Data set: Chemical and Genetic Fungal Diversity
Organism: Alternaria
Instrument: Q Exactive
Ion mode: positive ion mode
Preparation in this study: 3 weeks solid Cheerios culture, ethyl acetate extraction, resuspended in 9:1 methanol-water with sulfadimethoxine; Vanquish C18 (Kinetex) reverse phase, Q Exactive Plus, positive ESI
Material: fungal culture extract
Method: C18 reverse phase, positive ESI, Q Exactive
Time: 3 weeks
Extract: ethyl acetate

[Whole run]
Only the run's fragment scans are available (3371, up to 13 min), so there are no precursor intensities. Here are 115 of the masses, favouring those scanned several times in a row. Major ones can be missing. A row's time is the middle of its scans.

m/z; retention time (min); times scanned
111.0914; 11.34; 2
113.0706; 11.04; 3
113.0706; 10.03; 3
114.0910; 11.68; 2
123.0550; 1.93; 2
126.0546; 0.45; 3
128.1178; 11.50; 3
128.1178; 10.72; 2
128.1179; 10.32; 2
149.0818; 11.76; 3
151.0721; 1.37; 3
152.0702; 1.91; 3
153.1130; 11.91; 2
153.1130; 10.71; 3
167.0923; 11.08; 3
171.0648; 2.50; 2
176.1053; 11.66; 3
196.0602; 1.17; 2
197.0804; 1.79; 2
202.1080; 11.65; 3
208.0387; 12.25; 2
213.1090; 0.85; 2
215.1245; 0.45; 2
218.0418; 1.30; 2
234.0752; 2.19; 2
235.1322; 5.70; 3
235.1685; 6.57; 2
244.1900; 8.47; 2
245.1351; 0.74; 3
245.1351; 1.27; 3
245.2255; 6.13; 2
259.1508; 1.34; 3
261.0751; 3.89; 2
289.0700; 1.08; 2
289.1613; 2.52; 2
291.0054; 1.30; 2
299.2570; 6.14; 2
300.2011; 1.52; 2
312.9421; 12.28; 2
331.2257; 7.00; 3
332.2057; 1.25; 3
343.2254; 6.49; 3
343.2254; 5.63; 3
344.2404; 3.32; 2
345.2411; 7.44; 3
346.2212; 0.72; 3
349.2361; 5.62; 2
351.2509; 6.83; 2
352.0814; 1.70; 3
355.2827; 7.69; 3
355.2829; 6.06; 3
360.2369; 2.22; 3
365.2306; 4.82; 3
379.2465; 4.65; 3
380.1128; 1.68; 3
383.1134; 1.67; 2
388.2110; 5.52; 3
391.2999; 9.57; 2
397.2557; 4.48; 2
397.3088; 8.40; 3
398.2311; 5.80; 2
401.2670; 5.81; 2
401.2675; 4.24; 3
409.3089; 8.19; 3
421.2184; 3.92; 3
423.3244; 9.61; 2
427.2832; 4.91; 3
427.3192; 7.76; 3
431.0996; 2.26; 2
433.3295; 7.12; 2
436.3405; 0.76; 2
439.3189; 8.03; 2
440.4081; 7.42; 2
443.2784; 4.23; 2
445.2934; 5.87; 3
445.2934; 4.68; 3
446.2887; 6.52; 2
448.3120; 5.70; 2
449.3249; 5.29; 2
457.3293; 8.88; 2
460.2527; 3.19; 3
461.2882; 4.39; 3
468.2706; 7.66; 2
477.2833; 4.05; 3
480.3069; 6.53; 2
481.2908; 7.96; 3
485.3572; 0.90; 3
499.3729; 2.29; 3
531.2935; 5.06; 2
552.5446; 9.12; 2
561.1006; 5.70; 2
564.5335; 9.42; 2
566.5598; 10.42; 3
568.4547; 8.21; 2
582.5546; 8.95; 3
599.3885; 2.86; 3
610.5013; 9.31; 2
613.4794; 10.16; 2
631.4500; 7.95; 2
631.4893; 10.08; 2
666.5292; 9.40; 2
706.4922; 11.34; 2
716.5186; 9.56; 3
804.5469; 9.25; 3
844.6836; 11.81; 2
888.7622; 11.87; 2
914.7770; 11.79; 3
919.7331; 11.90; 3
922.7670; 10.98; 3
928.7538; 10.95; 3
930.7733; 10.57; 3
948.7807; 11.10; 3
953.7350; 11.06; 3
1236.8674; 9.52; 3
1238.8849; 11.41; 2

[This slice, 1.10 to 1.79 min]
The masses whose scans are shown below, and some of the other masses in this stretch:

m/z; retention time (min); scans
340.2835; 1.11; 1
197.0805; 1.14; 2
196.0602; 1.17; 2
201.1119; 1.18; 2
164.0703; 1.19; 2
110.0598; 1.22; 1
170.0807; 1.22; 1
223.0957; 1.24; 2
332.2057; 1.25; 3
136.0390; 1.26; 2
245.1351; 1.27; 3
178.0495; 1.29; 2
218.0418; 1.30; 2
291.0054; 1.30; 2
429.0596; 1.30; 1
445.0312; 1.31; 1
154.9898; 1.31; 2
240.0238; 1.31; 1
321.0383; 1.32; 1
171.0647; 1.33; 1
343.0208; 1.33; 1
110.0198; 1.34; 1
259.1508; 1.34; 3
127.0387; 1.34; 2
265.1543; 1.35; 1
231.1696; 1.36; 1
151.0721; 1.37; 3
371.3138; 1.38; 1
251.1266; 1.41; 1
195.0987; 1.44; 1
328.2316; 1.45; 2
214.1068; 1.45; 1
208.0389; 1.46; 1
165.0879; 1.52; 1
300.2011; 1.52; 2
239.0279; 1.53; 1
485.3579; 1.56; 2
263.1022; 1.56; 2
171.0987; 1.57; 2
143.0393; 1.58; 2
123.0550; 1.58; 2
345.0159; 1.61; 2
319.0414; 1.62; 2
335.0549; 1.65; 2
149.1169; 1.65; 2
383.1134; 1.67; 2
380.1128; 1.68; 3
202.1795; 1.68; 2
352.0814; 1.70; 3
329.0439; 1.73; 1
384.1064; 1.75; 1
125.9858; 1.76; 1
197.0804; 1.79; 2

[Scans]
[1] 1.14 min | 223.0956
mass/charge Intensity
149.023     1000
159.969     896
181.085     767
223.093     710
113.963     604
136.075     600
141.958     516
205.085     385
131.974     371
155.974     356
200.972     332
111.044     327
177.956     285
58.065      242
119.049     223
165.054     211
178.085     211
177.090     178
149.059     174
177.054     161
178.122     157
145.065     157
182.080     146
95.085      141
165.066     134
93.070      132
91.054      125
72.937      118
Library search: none. Formula: undetermined. Precursor loses H2O to 205.085, C2H2O to 181.085, CH2O2 to 177.090, C2H6O to 177.054. Small ions: 111.044 C6H7O2+, 95.085 C7H11+, 93.070 C7H9+, 91.054 C7H7+, 58.065 C3H8N+.

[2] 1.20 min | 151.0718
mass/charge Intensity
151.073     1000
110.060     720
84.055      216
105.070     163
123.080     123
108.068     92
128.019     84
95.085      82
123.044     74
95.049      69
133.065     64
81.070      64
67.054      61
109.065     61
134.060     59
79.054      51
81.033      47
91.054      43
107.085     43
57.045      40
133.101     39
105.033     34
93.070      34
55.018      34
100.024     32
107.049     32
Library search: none. Formula: undetermined. Small ions: 110.060 C6H8NO+, 95.085 C7H11+, 95.049 C6H7O+, 84.055 C3H6N3+, 81.070 C6H9+, 67.054 C5H7+, 57.045 C2H5N2+.

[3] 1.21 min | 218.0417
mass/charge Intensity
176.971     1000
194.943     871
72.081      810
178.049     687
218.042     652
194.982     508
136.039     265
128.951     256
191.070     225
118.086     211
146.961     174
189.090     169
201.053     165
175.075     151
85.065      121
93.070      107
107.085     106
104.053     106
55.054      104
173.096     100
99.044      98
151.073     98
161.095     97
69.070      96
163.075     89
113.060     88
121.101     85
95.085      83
Likely formula C9H9NO4 ([M+Na]+, ion C9H9NNaO4+). Much of the strong signal is not assigned to this ion.

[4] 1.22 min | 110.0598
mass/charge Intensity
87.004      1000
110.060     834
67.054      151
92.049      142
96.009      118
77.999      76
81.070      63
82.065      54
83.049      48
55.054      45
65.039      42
Likely formula C6H7NO ([M+H]+, ion C6H8NO+).

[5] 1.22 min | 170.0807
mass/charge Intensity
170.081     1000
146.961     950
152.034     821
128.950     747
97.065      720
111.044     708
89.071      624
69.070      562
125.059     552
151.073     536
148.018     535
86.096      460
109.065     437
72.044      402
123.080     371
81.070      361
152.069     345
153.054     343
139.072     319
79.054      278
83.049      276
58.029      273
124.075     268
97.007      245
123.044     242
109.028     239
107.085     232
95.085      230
The ion is C8H12NO3+.
Peak formulas, by exact mass:
- 170.081: precursor
- 153.054: C8H9O3+
- 152.069: C8H10NO2+
- 125.059: C7H9O2+
- 124.075: C7H10NO+
- 123.044: C7H7O2+
- 111.044: C6H7O2+
- 109.065: C7H9O+
- 109.028: C6H5O2+
- 97.065: C6H9O+
- 95.085: C7H11+
- 86.096: C5H12N+
- 83.049: C5H7O+
- 81.070: C6H9+
- 79.054: C6H7+
- 72.044: C3H6NO+
- 69.070: C5H9+
- 58.029: C2H4NO+

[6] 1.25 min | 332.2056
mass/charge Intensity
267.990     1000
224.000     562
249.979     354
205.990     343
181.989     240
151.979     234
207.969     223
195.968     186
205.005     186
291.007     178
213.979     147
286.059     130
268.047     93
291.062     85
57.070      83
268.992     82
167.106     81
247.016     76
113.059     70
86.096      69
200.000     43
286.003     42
Ion formula probably C16H30NO6+. This scan alone may not settle the call. Much of the strong signal is not assigned to this ion.

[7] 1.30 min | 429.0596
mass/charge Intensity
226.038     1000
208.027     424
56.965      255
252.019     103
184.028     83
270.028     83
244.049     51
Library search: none. Formula: undetermined.

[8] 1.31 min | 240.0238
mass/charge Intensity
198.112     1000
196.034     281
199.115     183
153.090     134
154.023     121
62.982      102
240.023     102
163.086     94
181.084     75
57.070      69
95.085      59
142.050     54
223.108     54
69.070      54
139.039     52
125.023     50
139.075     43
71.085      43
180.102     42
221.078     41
Appears at about the same time as scan 3, and the two masses fit one molecule, C9H9NO4, as [M+Na]+ there and [M+2Na-H]+ here. From this scan alone: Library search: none. Formula: undetermined. Precursor loses CO2 to 196.034, C3H2O3 to 154.023.

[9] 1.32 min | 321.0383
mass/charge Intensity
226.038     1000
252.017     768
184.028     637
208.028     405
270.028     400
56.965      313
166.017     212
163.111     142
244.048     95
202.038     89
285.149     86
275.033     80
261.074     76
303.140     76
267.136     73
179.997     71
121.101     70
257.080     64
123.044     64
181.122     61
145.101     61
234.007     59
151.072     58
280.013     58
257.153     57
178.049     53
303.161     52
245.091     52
Likely metal adduct ion.

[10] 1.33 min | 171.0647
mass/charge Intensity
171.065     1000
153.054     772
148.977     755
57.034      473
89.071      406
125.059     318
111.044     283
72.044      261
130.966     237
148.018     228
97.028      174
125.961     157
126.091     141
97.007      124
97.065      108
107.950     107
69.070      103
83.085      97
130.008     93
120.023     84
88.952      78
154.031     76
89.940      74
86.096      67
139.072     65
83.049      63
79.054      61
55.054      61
Likely formula C8H10O4 ([M+H]+, ion C8H11O4+).

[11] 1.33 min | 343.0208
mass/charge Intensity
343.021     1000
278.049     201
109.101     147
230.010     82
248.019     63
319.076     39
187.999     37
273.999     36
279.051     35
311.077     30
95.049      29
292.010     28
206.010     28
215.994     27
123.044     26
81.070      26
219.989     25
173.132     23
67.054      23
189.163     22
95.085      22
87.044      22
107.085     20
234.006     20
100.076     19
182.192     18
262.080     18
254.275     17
Likely formula C12H14Cl2N2O4 ([M+Na]+, ion C12H14Cl2N2NaO4+). This ion alone may not settle the call.
Peak formulas, by exact mass:
- 343.021: precursor
- 273.999: C9H11Cl2NNaO3+
- 230.010: C8H11Cl2NNaO+
- 219.989: C9H6ClNaO3+•
- 215.994: C7H9Cl2NNaO+
- 206.010: C6H11Cl2NNaO+
- 187.999: C6H9Cl2NNa+
- 123.044: C7H7O2+
- 109.101: C8H13+
- 107.085: C8H11+
- 100.076: C5H10NO+
- 95.085: C7H11+
- 95.049: C6H7O+
- 87.044: C4H7O2+
- 81.070: C6H9+
- 67.054: C5H7+

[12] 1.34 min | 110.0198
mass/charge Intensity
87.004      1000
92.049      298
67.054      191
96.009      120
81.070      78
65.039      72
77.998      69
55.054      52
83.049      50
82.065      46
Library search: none. Formula: undetermined. Small ions: 65.039 C5H5+.

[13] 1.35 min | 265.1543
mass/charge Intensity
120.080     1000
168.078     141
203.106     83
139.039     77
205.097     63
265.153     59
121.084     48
[M+H]+ of C14H20N2O3; probably Phenylalanylvaline, CC(C)C(NC(=O)C(N)Cc1ccccc1)C(=O)O or a near isomer. Class: Carboxylic acids and derivatives.
Peak formulas, by exact mass:
- 265.153: precursor
- 205.097: C11H13N2O2+
- 203.106: C13H15O2+
- 168.078: C9H12O3+•
- 139.039: C7H7O3+
- 120.080: C8H10N+

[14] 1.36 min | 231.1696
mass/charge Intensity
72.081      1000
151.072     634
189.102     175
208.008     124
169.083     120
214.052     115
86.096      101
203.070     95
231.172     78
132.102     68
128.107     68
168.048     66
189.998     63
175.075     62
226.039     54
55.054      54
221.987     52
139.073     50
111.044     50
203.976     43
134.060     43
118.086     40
Tentatively H-Ile-Val-OH, CCC(C)C(N)C(=O)NC(C(=O)O)C(C)C or a related isomer (C11H22N2O3, [M+H]+).

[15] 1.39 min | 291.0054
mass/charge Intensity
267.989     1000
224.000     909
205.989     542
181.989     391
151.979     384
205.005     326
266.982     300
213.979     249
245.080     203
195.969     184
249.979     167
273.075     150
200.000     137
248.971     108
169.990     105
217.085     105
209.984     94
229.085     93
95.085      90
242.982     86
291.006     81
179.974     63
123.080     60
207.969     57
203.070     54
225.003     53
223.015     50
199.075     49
Likely iron adduct ion: FeC11H11N2O4+.

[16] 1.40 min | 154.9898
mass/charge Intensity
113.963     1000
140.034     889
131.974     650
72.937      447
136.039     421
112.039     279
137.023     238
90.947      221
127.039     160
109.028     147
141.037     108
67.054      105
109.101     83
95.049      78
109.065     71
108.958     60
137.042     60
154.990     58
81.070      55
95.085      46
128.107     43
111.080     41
Likely iron adduct ion: FeC4H7N2O+.

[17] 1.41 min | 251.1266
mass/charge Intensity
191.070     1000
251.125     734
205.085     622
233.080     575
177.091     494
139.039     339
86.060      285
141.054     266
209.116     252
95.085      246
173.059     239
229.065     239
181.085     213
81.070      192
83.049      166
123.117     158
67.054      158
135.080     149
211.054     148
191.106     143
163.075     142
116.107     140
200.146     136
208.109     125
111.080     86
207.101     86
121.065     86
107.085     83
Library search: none. Formula: undetermined. Precursor loses C2H2O to 209.116, C2H6O to 205.085, C2H4O2 to 191.106. Small ions: 141.054 C7H9O3+, 139.039 C7H7O3+, 135.080 C9H11O+, 123.117 C9H15+, 121.065 C8H9O+, 116.107 C6H14NO+, 111.080 C7H11O+, 107.085 C8H11+, 95.085 C7H11+, 86.060 C4H8NO+, 83.049 C5H7O+, 81.070 C6H9+, 67.054 C5H7+.

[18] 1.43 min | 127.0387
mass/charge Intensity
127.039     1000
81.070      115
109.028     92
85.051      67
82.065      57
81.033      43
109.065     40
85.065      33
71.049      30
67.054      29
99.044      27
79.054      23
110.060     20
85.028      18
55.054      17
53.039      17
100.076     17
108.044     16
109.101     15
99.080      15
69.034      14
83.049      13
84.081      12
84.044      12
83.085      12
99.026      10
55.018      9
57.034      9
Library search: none. Formula: undetermined. Precursor loses H2O to 109.028, CO to 99.044, C2H2O to 85.028, CH2O2 to 81.033. Small ions: 109.028 C6H5O2+, 99.044 C5H7O2+, 85.028 C4H5O2+, 83.049 C5H7O+, 81.033 C5H5O+, 79.054 C6H7+, 71.049 C4H7O+, 69.034 C4H5O+, 67.054 C5H7+, 57.034 C3H5O+, 55.054 C4H7+, 55.018 C3H3O+, 53.039 C4H5+.

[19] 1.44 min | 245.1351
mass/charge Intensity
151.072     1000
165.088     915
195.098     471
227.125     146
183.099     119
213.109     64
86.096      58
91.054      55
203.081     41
Ion formula probably C8H17N6O3+.
Peak formulas, by exact mass:
- 227.125: C8H15N6O2+
- 213.109: C7H13N6O2+
- 195.098: C7H11N6O+
- 183.099: C6H11N6O+
- 165.088: C6H9N6+
- 86.096: C5H12N+

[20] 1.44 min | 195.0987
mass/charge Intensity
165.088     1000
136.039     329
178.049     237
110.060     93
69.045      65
Ion formula probably C9H16NaO3+. This scan alone may not settle the call.
Peak formulas, by exact mass:
- 165.088: C8H14NaO2+

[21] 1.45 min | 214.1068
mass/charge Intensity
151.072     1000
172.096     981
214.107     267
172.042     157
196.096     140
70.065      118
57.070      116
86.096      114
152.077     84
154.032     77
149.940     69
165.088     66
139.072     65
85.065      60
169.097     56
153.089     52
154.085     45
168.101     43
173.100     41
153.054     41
The ion is C10H16NO4+.
Peak formulas, by exact mass:
- 214.107: precursor
- 196.096: C10H14NO3+
- 172.096: C8H14NO3+
- 168.101: C9H14NO2+
- 154.085: C8H12NO2+
- 153.054: C8H9O3+
- 86.096: C5H12N+
- 85.065: C5H9O+
- 70.065: C4H8N+
- 57.070: C4H9+

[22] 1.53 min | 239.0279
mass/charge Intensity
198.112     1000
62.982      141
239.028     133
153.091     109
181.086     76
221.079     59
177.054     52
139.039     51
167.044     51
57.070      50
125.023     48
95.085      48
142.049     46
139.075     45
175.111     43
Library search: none. Formula: undetermined. Small ions: 139.039 C7H7O3+.

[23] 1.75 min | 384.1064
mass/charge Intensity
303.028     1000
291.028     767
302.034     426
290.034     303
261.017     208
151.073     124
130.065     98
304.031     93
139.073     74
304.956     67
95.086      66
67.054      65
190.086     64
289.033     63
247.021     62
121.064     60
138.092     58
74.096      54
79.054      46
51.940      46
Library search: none. Formula: undetermined. Small ions: 130.065 C9H8N+, 121.064 C8H9O+, 95.086 C7H11+, 74.096 C4H12N+, 67.054 C5H7+.

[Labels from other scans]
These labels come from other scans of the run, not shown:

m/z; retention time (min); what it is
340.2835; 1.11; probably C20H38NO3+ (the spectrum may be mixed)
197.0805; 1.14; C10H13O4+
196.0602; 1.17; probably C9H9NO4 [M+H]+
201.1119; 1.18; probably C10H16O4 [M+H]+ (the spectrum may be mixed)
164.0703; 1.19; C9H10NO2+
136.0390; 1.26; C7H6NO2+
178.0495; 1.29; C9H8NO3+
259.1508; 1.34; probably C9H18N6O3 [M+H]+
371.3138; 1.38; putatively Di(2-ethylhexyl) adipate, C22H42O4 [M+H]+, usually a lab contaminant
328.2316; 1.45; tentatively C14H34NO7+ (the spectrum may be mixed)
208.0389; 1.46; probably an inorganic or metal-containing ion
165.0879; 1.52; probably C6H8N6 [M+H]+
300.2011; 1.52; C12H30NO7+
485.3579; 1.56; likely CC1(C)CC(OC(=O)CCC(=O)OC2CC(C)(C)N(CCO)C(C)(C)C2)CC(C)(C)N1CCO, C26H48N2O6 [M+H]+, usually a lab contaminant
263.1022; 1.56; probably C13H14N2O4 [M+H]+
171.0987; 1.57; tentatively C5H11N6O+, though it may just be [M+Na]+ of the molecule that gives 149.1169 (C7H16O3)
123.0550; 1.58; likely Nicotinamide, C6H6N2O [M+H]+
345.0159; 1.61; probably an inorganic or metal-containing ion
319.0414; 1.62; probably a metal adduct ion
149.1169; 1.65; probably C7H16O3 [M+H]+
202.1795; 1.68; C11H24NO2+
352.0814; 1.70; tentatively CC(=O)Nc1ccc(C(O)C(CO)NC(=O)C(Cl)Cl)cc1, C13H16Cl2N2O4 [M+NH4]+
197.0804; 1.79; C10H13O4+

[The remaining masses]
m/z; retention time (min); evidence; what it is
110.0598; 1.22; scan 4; probably C6H7NO [M+H]+
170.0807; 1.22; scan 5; C8H12NO3+
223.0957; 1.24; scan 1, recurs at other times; unlabelled (perhaps background, or a peak's tail)
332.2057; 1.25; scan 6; tentatively C16H30NO6+ (the spectrum may be mixed)
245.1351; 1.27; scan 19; tentatively C8H17N6O3+
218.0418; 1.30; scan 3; probably C9H9NO4 [M+Na]+ (the spectrum may be mixed)
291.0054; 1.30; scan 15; probably an iron adduct ion
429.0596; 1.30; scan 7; unlabelled
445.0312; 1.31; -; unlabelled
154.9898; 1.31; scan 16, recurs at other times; probably an iron adduct ion (perhaps background, or a peak's tail)
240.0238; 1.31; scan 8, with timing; probably [M+2Na-H]+ of the molecule that gives 218.0418 (C9H9NO4)
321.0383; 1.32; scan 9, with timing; probably [M+H]+ of the molecule that gives 343.0208 (C12H14Cl2N2O4)
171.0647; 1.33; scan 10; probably C8H10O4 [M+H]+
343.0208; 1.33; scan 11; probably C12H14Cl2N2O4 [M+Na]+
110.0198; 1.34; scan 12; unlabelled
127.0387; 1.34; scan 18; unlabelled
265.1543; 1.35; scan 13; likely Phenylalanylvaline or an isomer, C14H20N2O3 [M+H]+
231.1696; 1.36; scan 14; tentatively H-Ile-Val-OH or an isomer, C11H22N2O3 [M+H]+
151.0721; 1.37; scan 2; unlabelled
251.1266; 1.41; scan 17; unlabelled
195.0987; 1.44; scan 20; tentatively C9H16NaO3+
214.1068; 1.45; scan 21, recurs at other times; C10H16NO4+ (perhaps background, or a peak's tail)
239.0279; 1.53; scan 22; unlabelled
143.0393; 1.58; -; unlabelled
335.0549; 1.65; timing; probably [M+H]+ of the molecule that gives 352.0814 (tentatively CC(=O)Nc1ccc(C(O)C(CO)NC(=O)C(Cl)Cl)cc1)
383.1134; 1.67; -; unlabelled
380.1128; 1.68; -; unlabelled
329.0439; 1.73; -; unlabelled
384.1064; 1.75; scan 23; unlabelled
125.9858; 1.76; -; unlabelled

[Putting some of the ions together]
- At 1.30 min, 2 masses probably come from one molecule, C9H9NO4: 218.0418 [M+Na]+ and 240.0238 [M+2Na-H]+.
- At 1.33 min, 2 masses probably come from one molecule, C12H14Cl2N2O4: 343.0208 [M+Na]+ and 321.0383 [M+H]+.
- At 1.70 min, 2 masses probably come from one molecule, tentatively CC(=O)Nc1ccc(C(O)C(CO)NC(=O)C(Cl)Cl)cc1 (C13H16Cl2N2O4): 352.0814 [M+NH4]+ and 335.0549 [M+H]+.